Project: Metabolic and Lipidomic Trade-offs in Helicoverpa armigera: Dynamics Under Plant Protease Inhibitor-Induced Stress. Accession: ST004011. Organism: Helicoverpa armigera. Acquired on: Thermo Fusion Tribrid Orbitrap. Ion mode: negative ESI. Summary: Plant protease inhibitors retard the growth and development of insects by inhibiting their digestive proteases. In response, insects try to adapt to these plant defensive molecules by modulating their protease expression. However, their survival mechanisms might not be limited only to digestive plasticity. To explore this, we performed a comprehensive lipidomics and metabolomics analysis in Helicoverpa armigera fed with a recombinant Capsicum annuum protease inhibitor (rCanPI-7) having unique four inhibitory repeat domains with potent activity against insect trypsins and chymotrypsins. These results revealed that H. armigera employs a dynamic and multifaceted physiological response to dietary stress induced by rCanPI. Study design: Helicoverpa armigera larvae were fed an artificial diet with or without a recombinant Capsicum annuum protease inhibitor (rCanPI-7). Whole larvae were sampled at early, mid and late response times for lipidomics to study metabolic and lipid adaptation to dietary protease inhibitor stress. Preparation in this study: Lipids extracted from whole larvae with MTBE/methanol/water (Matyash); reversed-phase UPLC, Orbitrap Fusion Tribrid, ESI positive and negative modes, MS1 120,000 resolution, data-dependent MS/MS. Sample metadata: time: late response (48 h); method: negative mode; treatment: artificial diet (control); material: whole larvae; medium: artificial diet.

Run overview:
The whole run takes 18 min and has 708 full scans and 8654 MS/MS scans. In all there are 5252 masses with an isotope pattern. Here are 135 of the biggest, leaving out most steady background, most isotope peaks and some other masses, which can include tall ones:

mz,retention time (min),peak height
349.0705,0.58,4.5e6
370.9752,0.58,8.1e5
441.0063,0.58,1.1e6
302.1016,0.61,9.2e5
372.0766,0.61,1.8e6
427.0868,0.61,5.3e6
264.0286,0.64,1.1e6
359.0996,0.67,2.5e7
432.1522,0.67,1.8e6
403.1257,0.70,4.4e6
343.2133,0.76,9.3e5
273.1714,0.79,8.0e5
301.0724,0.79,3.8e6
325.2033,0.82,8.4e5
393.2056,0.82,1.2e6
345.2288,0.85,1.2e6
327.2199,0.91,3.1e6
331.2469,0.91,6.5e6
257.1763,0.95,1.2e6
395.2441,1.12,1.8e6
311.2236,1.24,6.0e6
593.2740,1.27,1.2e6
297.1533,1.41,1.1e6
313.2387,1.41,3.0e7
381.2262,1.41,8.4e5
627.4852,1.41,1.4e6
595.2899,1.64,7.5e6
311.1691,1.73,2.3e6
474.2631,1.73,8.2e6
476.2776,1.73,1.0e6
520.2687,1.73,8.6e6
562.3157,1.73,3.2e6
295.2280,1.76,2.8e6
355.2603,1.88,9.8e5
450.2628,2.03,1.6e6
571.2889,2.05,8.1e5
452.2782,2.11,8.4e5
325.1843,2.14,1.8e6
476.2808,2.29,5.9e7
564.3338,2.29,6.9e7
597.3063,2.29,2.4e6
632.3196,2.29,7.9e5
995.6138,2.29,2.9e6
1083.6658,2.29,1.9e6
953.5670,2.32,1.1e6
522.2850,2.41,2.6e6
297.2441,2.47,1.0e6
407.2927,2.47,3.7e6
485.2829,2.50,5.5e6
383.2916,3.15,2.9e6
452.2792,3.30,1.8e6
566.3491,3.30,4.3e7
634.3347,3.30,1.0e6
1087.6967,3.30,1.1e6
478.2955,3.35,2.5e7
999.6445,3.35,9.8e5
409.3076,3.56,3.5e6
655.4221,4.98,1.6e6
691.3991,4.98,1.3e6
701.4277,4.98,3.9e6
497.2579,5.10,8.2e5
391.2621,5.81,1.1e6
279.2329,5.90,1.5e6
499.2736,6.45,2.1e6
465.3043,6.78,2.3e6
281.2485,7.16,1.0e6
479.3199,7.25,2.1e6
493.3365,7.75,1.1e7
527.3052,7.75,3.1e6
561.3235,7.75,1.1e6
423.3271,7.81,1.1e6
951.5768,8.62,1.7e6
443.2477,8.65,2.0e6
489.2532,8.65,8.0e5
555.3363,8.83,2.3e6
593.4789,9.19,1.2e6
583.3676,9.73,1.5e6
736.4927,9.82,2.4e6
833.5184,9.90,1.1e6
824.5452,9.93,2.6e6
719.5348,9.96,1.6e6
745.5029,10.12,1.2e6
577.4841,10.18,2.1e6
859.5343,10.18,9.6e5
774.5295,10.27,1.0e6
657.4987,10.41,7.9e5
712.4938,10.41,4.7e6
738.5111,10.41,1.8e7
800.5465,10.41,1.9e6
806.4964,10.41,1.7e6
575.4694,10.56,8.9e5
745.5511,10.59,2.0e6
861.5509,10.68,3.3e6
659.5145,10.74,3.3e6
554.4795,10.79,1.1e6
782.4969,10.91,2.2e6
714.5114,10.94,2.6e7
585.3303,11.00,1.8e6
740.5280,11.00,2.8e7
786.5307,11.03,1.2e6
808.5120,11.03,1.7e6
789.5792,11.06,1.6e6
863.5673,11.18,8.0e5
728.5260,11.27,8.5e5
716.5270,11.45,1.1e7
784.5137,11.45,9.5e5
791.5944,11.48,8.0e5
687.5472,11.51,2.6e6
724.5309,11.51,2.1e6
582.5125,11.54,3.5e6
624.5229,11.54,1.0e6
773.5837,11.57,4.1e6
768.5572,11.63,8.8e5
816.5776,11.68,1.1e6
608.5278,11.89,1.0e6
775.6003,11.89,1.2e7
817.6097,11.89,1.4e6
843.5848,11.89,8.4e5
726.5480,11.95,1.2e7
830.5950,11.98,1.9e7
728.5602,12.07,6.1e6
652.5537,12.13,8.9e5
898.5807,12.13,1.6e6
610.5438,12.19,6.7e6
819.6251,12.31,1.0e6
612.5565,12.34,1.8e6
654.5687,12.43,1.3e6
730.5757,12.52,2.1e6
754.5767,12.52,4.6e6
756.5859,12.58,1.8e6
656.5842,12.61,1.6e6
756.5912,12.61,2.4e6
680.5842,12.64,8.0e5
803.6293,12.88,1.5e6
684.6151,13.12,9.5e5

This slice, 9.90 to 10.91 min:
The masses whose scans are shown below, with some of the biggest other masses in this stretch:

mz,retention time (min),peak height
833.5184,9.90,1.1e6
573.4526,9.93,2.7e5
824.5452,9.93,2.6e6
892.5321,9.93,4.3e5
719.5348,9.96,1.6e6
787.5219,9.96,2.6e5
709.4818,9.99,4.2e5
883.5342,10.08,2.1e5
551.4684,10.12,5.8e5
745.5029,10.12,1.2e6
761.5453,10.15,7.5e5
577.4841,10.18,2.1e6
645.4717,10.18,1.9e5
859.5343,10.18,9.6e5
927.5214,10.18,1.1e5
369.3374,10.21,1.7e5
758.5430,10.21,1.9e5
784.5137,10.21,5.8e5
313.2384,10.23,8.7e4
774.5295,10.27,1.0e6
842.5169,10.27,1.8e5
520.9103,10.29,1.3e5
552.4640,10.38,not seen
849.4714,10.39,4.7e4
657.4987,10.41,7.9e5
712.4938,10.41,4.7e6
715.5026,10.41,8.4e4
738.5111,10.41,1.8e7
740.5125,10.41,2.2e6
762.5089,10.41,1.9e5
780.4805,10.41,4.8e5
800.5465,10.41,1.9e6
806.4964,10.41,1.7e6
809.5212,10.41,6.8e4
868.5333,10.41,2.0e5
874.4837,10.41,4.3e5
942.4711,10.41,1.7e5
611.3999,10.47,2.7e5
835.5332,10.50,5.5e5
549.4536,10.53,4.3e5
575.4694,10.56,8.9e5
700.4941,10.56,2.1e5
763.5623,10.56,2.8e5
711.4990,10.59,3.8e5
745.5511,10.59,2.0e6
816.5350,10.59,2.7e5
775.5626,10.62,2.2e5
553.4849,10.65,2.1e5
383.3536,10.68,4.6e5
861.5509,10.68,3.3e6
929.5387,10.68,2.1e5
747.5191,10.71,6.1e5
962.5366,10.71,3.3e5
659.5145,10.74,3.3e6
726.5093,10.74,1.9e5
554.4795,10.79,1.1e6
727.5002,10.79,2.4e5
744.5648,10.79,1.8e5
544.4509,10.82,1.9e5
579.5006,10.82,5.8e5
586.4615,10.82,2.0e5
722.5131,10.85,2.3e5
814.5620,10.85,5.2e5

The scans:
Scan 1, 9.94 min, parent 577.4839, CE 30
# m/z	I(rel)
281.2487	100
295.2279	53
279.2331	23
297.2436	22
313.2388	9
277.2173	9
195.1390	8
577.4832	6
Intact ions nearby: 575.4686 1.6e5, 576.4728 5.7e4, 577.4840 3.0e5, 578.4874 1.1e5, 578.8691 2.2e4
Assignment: Composition C36H65O5-; not identified further. Confidence 1.00.
Peaks:
  m/z 577.4832 C36H65O5- precursor
  m/z 313.2388 C18H33O4-
  m/z 297.2436 C18H33O3-
  m/z 295.2279 C18H31O3-
  m/z 281.2487 C18H33O2-
  m/z 279.2331 C18H31O2-
  m/z 277.2173 C18H29O2-
  m/z 195.1390 C12H19O2-

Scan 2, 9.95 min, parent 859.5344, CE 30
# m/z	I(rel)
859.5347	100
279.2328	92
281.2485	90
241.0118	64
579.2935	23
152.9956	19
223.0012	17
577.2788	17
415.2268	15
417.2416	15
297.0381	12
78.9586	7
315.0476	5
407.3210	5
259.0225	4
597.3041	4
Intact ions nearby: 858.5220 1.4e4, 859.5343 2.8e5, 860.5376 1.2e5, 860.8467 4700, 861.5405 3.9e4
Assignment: The fragments point to phosphatidylinositol: PI 18:1_18:2, C45H81O13P, [M-H]-. Chain lengths come from the fragments; sn-positions and double-bond positions are open.
Peaks:
  m/z 859.5347 C45H80O13P- precursor
  m/z 597.3041 C27H50O12P-
  m/z 579.2935 C27H48O11P-
  m/z 577.2788 C27H46O11P-
  m/z 315.0476 C9H16O10P-
  m/z 297.0381 C9H14O9P-
  m/z 281.2485 C18H33O2-
  m/z 279.2328 C18H31O2-
  m/z 259.0225 C6H12O9P-
  m/z 241.0118 C6H10O8P-
  m/z 223.0012 C6H8O7P-
  m/z 152.9956 C3H6O5P-
  m/z 78.9586 O3P-

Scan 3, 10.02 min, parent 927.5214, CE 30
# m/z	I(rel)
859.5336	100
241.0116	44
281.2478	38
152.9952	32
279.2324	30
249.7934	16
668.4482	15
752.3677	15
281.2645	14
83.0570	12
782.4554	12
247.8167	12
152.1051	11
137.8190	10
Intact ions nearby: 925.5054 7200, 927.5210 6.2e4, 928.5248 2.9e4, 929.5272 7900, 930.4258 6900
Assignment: Elutes with scan 2, and together they fit one molecule, C45H81O13P, as [M-H]- there and [M-H+HCOONa]- here. Lipid PI 36:3 (C45H81O13P, [M-H+HCOONa]-); chains and positions are not fixed. This ion alone may not settle the call. Confidence 0.93.

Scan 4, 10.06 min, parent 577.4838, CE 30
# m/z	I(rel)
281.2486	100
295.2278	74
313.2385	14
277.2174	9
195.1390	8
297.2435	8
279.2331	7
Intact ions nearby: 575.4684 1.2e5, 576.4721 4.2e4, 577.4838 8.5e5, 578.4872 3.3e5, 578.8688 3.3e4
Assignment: Composition C36H65O5-; not identified further. Confidence 1.00.
Peaks:
  m/z 313.2385 C18H33O4-
  m/z 297.2435 C18H33O3-
  m/z 295.2278 C18H31O3-
  m/z 281.2486 C18H33O2-
  m/z 279.2331 C18H31O2-
  m/z 277.2174 C18H29O2-
  m/z 195.1390 C12H19O2-

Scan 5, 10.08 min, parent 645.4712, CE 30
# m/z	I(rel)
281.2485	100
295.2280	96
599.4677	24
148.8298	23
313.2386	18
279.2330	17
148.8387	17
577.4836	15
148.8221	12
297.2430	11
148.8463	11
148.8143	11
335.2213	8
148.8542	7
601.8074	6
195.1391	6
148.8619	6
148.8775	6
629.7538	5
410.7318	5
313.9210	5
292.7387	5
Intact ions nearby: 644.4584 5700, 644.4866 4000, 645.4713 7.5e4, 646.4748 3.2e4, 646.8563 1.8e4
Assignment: Composition C37H66NaO7-; not identified further. This ion alone may not settle the call. Confidence 0.98.
Peaks:
  m/z 599.4677 C36H64NaO5-
  m/z 313.2386 C18H33O4-
  m/z 295.2280 C18H31O3-
  m/z 281.2485 C18H33O2-
  m/z 279.2330 C18H31O2-
  m/z 195.1391 C12H19O2-

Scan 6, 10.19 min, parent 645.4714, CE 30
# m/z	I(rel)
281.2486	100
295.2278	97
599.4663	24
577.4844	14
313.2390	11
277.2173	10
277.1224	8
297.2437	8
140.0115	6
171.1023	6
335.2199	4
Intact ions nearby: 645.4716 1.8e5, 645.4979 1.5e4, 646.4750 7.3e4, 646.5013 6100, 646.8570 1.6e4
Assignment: Composition C37H66NaO7-; not identified further. This ion alone may not settle the call. Confidence 0.98.
Peaks:
  m/z 599.4663 C36H64NaO5-
  m/z 335.2199 C18H32NaO4-
  m/z 313.2390 C18H33O4-
  m/z 297.2437 C18H33O3-
  m/z 295.2278 C18H31O3-
  m/z 281.2486 C18H33O2-
  m/z 277.2173 C18H29O2-
  m/z 171.1023 C9H15O3-

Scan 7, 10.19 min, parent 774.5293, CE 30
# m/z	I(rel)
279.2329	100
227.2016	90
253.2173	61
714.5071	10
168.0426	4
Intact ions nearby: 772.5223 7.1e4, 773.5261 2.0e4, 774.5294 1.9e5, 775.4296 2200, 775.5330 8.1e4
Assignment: Lipid: PC 32:2 (C40H76NO8P, [M+HCOO]-). Sum composition; the individual chains are not resolved.
Peaks:
  m/z 714.5071 C39H73NO8P-
  m/z 279.2329 C18H31O2-
  m/z 253.2173 C16H29O2-
  m/z 227.2016 C14H27O2-
  m/z 168.0426 C4H11NO4P-

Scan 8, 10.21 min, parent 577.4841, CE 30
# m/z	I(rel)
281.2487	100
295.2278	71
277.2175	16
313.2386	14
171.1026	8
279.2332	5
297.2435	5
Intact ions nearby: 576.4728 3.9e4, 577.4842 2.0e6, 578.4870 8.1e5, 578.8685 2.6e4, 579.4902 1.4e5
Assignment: Composition C36H65O5-; not identified further. Confidence 1.00.
Peaks:
  m/z 313.2386 C18H33O4-
  m/z 297.2435 C18H33O3-
  m/z 295.2278 C18H31O3-
  m/z 281.2487 C18H33O2-
  m/z 279.2332 C18H31O2-
  m/z 277.2175 C18H29O2-
  m/z 171.1026 C9H15O3-

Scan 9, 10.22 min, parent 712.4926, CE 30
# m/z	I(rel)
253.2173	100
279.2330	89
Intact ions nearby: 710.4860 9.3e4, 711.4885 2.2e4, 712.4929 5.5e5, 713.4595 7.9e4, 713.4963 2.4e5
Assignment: Lipid: PE 16:1_18:2 (C39H72NO8P, [M-H]-).
Peaks:
  m/z 279.2330 C18H31O2-
  m/z 253.2173 C16H29O2-

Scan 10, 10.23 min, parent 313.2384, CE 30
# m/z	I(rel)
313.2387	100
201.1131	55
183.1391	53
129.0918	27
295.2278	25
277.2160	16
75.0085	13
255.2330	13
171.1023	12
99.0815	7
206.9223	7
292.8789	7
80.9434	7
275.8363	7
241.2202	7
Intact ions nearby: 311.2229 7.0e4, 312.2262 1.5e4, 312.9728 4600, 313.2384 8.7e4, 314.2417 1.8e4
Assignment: Composition C18H33O4-; not identified further. May be an in-source fragment. Confidence 1.00.
Peaks:
  m/z 313.2387 C18H33O4- precursor
  m/z 295.2278 C18H31O3-
  m/z 277.2160 C18H29O2-
  m/z 255.2330 C16H31O2-
  m/z 201.1131 C10H17O4-
  m/z 183.1391 C11H19O2-
  m/z 171.1023 C9H15O3-
  m/z 129.0918 C7H13O2-
  m/z 99.0815 C6H11O-
  m/z 75.0085 C2H3O3-

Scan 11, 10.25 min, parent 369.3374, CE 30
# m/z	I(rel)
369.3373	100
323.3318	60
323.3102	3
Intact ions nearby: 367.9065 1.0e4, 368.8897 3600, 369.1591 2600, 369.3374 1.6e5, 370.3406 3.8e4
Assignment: Composition C23H45O3-; not identified further. Confidence 0.99.
Peaks:
  m/z 369.3373 C23H45O3- precursor
  m/z 323.3318 C22H43O-

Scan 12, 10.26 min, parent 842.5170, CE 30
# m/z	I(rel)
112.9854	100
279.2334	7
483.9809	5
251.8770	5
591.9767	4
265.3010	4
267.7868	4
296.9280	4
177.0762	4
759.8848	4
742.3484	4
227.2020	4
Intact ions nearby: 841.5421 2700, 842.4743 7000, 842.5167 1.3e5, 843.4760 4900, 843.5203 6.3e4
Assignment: Comes out with scan 7, and the two masses fit one molecule, C40H76NO8P, as [M+HCOO]- there and [M+HCOO+HCOONa]- here. So this ion is probably C42H78NNaO12P-.
Peaks:
  m/z 279.2334 C18H31O2-
  m/z 227.2020 C14H27O2-
  m/z 177.0762 C7H13O5-
  m/z 112.9854 C2H2NaO4-

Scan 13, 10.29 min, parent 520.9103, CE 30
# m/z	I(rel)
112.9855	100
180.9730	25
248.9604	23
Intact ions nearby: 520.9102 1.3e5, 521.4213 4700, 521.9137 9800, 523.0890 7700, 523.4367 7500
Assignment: Likely inorganic or metal-containing ion. Confidence 0.80.

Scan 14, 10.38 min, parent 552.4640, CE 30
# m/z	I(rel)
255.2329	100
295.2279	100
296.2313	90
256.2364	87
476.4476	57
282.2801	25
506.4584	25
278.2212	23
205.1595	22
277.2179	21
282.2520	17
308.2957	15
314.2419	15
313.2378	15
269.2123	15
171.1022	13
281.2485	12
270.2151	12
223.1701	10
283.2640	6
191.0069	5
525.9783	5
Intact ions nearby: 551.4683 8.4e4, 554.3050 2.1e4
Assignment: Composition C33H62NO5-; not identified further. Confidence 0.96.
Peaks:
  m/z 506.4584 C32H60NO3-
  m/z 476.4476 C31H58NO2-
  m/z 313.2378 C18H33O4-
  m/z 308.2957 C20H38NO-
  m/z 295.2279 C18H31O3-
  m/z 283.2640 C18H35O2-
  m/z 282.2801 C18H36NO-
  m/z 281.2485 C18H33O2-
  m/z 277.2179 C18H29O2-
  m/z 269.2123 C16H29O3-
  m/z 255.2329 C16H31O2-
  m/z 223.1701 C14H23O2-
  m/z 205.1595 C14H21O-
  m/z 171.1022 C9H15O3-

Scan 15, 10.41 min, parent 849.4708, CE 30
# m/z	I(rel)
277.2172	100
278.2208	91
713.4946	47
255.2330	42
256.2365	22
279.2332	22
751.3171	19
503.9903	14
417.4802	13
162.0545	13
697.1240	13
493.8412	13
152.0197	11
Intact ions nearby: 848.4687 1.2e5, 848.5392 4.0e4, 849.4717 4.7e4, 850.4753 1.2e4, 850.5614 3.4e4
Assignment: [M-H]- of C42H76O13P2; a weak lead is CCCCCC=CCC=CCC=CCCCCC(=O)OCC(COP(=O)(O)OCC(O)COP(=O)(O)O)OC(=O)CCCCCCCC=CCCCCCCCC or something close to it.

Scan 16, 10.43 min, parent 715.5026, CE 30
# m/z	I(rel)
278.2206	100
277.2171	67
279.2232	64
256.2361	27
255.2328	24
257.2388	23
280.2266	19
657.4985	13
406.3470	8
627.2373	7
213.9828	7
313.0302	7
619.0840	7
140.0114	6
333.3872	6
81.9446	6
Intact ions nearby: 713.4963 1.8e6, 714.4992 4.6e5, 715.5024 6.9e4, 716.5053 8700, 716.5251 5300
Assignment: Tentative formulas, best first: C38H72N2O8P-, score 0.10.

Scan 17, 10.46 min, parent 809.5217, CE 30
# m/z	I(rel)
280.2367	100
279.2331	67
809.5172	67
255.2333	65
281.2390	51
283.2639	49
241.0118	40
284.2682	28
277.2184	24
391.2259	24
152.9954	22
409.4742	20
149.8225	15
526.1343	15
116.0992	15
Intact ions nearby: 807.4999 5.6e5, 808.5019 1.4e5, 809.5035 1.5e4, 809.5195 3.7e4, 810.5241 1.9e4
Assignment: phosphatidylinositol; PI 16:0_16:0; C41H79O13P; [M-H]-.
Peaks:
  m/z 809.5172 C41H78O13P- precursor
  m/z 283.2639 C18H35O2-
  m/z 279.2331 C18H31O2-
  m/z 277.2184 C18H29O2-
  m/z 255.2333 C16H31O2-
  m/z 241.0118 C6H10O8P-
  m/z 152.9954 C3H6O5P-

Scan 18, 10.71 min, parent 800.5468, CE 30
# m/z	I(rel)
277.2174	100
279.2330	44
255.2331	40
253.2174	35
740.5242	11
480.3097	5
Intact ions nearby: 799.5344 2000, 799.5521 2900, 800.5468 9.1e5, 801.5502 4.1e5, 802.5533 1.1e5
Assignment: Level 3: PC 34:3 | C42H78NO8P | [M+HCOO]-.
Peaks:
  m/z 740.5242 C41H75NO8P-
  m/z 480.3097 C23H47NO7P-
  m/z 279.2330 C18H31O2-
  m/z 277.2174 C18H29O2-
  m/z 255.2331 C16H31O2-
  m/z 253.2174 C16H29O2-

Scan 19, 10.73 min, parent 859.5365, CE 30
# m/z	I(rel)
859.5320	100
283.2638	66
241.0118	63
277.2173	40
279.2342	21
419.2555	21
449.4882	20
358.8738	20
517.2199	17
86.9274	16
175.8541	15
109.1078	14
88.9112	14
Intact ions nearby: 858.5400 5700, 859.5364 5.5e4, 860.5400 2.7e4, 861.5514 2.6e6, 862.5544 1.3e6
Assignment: [M-H]- of PI 18:0_18:3, C45H81O13P (rule-based lipid annotation).
Peaks:
  m/z 859.5320 C45H80O13P- precursor
  m/z 517.2199 C24H38O10P-
  m/z 419.2555 C21H40O6P-
  m/z 283.2638 C18H35O2-
  m/z 279.2342 C18H31O2-
  m/z 277.2173 C18H29O2-
  m/z 241.0118 C6H10O8P-

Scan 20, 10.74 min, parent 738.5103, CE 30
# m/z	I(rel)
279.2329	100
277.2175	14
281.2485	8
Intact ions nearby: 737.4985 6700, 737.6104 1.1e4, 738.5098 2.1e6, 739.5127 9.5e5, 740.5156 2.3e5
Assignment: [M-H]- of PE 18:2_18:2, C41H74NO8P (rule-based lipid annotation).
Peaks:
  m/z 281.2485 C18H33O2-
  m/z 279.2329 C18H31O2-
  m/z 277.2175 C18H29O2-

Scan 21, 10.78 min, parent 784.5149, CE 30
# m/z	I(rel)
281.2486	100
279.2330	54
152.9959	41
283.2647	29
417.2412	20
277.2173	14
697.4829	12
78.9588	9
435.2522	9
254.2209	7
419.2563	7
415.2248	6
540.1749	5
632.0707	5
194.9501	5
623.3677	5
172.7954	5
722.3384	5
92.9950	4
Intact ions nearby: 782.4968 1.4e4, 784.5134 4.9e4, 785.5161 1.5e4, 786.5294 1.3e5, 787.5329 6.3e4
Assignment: Fragments are those of a phosphatidylserine. Mass fits PS 18:1_18:2, C42H76NO10P, as [M-H]-. Chain lengths come from the fragments; sn-positions and double-bond positions are open.
Peaks:
  m/z 697.4829 C39H70O8P-
  m/z 435.2522 C21H40O7P-
  m/z 419.2563 C21H40O6P-
  m/z 415.2248 C21H36O6P-
  m/z 283.2647 C18H35O2-
  m/z 281.2486 C18H33O2-
  m/z 279.2330 C18H31O2-
  m/z 277.2173 C18H29O2-
  m/z 152.9959 C3H6O5P-
  m/z 78.9588 O3P-

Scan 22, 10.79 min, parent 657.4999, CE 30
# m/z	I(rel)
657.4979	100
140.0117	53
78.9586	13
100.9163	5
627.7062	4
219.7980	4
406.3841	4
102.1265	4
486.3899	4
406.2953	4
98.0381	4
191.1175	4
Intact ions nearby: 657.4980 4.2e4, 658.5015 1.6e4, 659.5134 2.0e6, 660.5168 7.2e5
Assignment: A weak lead: PE-Cer 34:2;O2, C36H71N2O6P, [M-H]-. Confidence 0.68.
Peaks:
  m/z 657.4979 C36H70N2O6P- precursor
  m/z 140.0117 C2H7NO4P-
  m/z 78.9586 O3P-

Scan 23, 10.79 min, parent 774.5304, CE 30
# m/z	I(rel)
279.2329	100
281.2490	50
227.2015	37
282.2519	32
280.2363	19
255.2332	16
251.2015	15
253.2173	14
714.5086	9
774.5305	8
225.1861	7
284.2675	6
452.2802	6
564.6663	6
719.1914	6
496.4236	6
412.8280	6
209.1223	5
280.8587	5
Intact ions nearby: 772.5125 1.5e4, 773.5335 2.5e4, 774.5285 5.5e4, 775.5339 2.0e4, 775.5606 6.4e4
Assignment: PC 32:2, C40H76NO8P, [M+HCOO]-; phosphatidylcholine by its class-specific fragments.
Peaks:
  m/z 774.5305 C41H77NO10P- precursor
  m/z 714.5086 C39H73NO8P-
  m/z 452.2802 C21H43NO7P-
  m/z 281.2490 C18H33O2-
  m/z 279.2329 C18H31O2-
  m/z 255.2332 C16H31O2-
  m/z 253.2173 C16H29O2-
  m/z 251.2015 C16H27O2-
  m/z 227.2015 C14H27O2-
  m/z 225.1861 C14H25O2-

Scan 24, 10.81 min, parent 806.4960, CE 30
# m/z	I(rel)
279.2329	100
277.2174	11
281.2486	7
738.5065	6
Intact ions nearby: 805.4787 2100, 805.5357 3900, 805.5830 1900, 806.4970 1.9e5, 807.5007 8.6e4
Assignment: Appears at about the same time as scan 20, and the two masses fit one molecule, C41H74NO8P, as [M-H]- there and [M-H+HCOONa]- here. A weak lead: PE 36:4, C41H74NO8P, [M-H+HCOONa]-. This ion alone may not settle the call. Confidence 0.68.
Peaks:
  m/z 281.2486 C18H33O2-
  m/z 279.2329 C18H31O2-
  m/z 277.2174 C18H29O2-

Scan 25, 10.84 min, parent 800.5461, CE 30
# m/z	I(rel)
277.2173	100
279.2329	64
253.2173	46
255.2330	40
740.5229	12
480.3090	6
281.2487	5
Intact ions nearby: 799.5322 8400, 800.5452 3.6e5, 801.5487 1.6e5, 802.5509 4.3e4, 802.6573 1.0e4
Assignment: phosphatidylcholine; PC 34:3; C42H78NO8P; [M+HCOO]-. Only the total of carbons and double bonds is known.
Peaks:
  m/z 740.5229 C41H75NO8P-
  m/z 480.3090 C23H47NO7P-
  m/z 281.2487 C18H33O2-
  m/z 279.2329 C18H31O2-
  m/z 277.2173 C18H29O2-
  m/z 255.2330 C16H31O2-
  m/z 253.2173 C16H29O2-

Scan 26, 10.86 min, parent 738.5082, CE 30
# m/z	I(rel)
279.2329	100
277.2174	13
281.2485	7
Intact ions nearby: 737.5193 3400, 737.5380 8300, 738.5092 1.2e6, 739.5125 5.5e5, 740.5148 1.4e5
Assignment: Lipid: PE 18:2_18:2 (C41H74NO8P, [M-H]-).
Peaks:
  m/z 281.2485 C18H33O2-
  m/z 279.2329 C18H31O2-
  m/z 277.2174 C18H29O2-

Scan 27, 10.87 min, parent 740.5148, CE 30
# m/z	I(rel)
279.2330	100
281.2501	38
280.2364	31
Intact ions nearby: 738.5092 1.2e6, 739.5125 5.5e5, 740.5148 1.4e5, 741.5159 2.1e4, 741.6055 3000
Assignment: A weak lead: PE 36:4, C41H74NO8P, [M-H]-. The selected precursor is its M+2 isotope peak. Confidence 0.68.

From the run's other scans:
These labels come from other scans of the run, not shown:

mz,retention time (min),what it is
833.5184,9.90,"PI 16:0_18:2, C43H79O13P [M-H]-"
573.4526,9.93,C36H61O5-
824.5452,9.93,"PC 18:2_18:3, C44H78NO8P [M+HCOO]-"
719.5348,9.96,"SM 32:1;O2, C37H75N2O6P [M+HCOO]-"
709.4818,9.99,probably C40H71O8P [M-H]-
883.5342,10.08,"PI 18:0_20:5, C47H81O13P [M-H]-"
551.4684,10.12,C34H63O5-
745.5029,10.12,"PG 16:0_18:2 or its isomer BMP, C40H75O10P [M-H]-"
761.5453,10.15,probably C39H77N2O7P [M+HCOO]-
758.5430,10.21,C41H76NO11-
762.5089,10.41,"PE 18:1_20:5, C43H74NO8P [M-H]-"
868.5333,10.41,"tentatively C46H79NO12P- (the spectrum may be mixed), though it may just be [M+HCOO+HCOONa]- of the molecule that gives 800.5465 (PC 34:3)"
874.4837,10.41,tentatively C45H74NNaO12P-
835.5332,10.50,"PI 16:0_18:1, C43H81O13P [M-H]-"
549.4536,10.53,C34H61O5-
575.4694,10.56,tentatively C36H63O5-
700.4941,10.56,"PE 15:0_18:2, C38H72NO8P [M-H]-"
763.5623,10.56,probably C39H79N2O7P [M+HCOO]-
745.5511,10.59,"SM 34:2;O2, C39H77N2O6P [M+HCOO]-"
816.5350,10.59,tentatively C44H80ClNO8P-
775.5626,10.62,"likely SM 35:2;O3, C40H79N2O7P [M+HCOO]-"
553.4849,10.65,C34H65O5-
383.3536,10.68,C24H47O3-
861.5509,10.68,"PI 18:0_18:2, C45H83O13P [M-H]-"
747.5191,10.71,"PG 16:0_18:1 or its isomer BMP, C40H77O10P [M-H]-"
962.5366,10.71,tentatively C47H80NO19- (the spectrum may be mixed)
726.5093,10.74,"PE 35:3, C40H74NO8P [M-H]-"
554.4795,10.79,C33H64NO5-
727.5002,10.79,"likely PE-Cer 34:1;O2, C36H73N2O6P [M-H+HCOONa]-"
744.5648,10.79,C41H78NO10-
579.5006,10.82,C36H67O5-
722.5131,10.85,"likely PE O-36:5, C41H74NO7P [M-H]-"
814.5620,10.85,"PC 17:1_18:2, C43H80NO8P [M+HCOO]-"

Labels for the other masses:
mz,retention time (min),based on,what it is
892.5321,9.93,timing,probably [M+HCOO+HCOONa]- of the molecule that gives 824.5452 (PC 18:2_18:3)
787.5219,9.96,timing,probably [M+HCOO+HCOONa]- of the molecule that gives 719.5348 (SM 32:1;O2)
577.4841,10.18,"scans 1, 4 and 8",C36H65O5-
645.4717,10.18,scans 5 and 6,probably C37H66NaO7-
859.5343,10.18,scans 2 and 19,"PI 18:1_18:2, C45H81O13P [M-H]-"
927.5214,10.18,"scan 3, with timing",probably [M-H+HCOONa]- of the molecule that gives 859.5343 (PI 18:1_18:2)
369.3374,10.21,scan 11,C23H45O3-
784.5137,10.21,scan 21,"PS 18:1_18:2, C42H76NO10P [M-H]-"
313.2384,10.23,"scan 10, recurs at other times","C18H33O4- (perhaps background, or a peak's tail)"
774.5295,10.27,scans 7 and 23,"PC 32:2, C40H76NO8P [M+HCOO]-"
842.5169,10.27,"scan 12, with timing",probably [M+HCOO+HCOONa]- of the molecule that gives 774.5295 (PC 32:2)
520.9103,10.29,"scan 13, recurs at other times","probably an inorganic or metal-containing ion (perhaps background, or a peak's tail)"
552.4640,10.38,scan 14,"C33H62NO5- (not in the survey scan, so doubtful)"
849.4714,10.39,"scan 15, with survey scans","probably an isotope peak of 848.4681, and not the ion that its scan alone suggests"
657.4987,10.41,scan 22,"tentatively PE-Cer 34:2;O2, C36H71N2O6P [M-H]-"
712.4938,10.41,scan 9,"PE 16:1_18:2, C39H72NO8P [M-H]-"
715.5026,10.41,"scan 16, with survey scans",probably an isotope peak of 712.4938
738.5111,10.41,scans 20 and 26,"PE 18:2_18:2, C41H74NO8P [M-H]-"
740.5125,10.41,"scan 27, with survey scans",probably an isotope peak of 738.5111
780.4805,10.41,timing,probably [M-H+HCOONa]- of the molecule that gives 712.4938 (PE 16:1_18:2)
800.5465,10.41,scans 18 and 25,"PC 34:3, C42H78NO8P [M+HCOO]-"
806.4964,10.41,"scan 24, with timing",probably [M-H+HCOONa]- of the molecule that gives 738.5111 (PE 18:2_18:2)
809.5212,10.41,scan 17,"PI 16:0_16:0, C41H79O13P [M-H]-"
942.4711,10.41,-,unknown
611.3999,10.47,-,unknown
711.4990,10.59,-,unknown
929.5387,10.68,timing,probably [M-H+HCOONa]- of the molecule that gives 861.5509 (PI 18:0_18:2)
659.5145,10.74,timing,probably [M-H]- of the molecule that gives 727.5002 (likely PE-Cer 34:1;O2)
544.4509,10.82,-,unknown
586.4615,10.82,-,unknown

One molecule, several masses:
- At 9.93 min, 2 masses probably come from one molecule, PC 18:2_18:3 (C44H78NO8P): 824.5452 [M+HCOO]- and 892.5321 [M+HCOO+HCOONa]-.
- At 9.96 min, 2 masses probably come from one molecule, SM 32:1;O2 (C37H75N2O6P): 719.5348 [M+HCOO]- and 787.5219 [M+HCOO+HCOONa]-.
- At 10.18 min, 2 masses probably come from one molecule, PI 18:1_18:2 (C45H81O13P): 859.5343 [M-H]- and 927.5214 [M-H+HCOONa]-.
- At 10.27 min, 2 masses probably come from one molecule, PC 32:2 (C40H76NO8P): 774.5295 [M+HCOO]- and 842.5169 [M+HCOO+HCOONa]-.
- At 10.41 min, 2 masses probably come from one molecule, PE 18:2_18:2 (C41H74NO8P): 738.5111 [M-H]- and 806.4964 [M-H+HCOONa]-.
- At 10.41 min, 2 masses probably come from one molecule, PE 16:1_18:2 (C39H72NO8P): 712.4938 [M-H]- and 780.4805 [M-H+HCOONa]-.
- At 10.68 min, 2 masses probably come from one molecule, PI 18:0_18:2 (C45H83O13P): 861.5509 [M-H]- and 929.5387 [M-H+HCOONa]-.
- At 10.79 min, 2 masses probably come from one molecule, likely PE-Cer 34:1;O2 (C36H73N2O6P): 727.5002 [M-H+HCOONa]- and 659.5145 [M-H]-.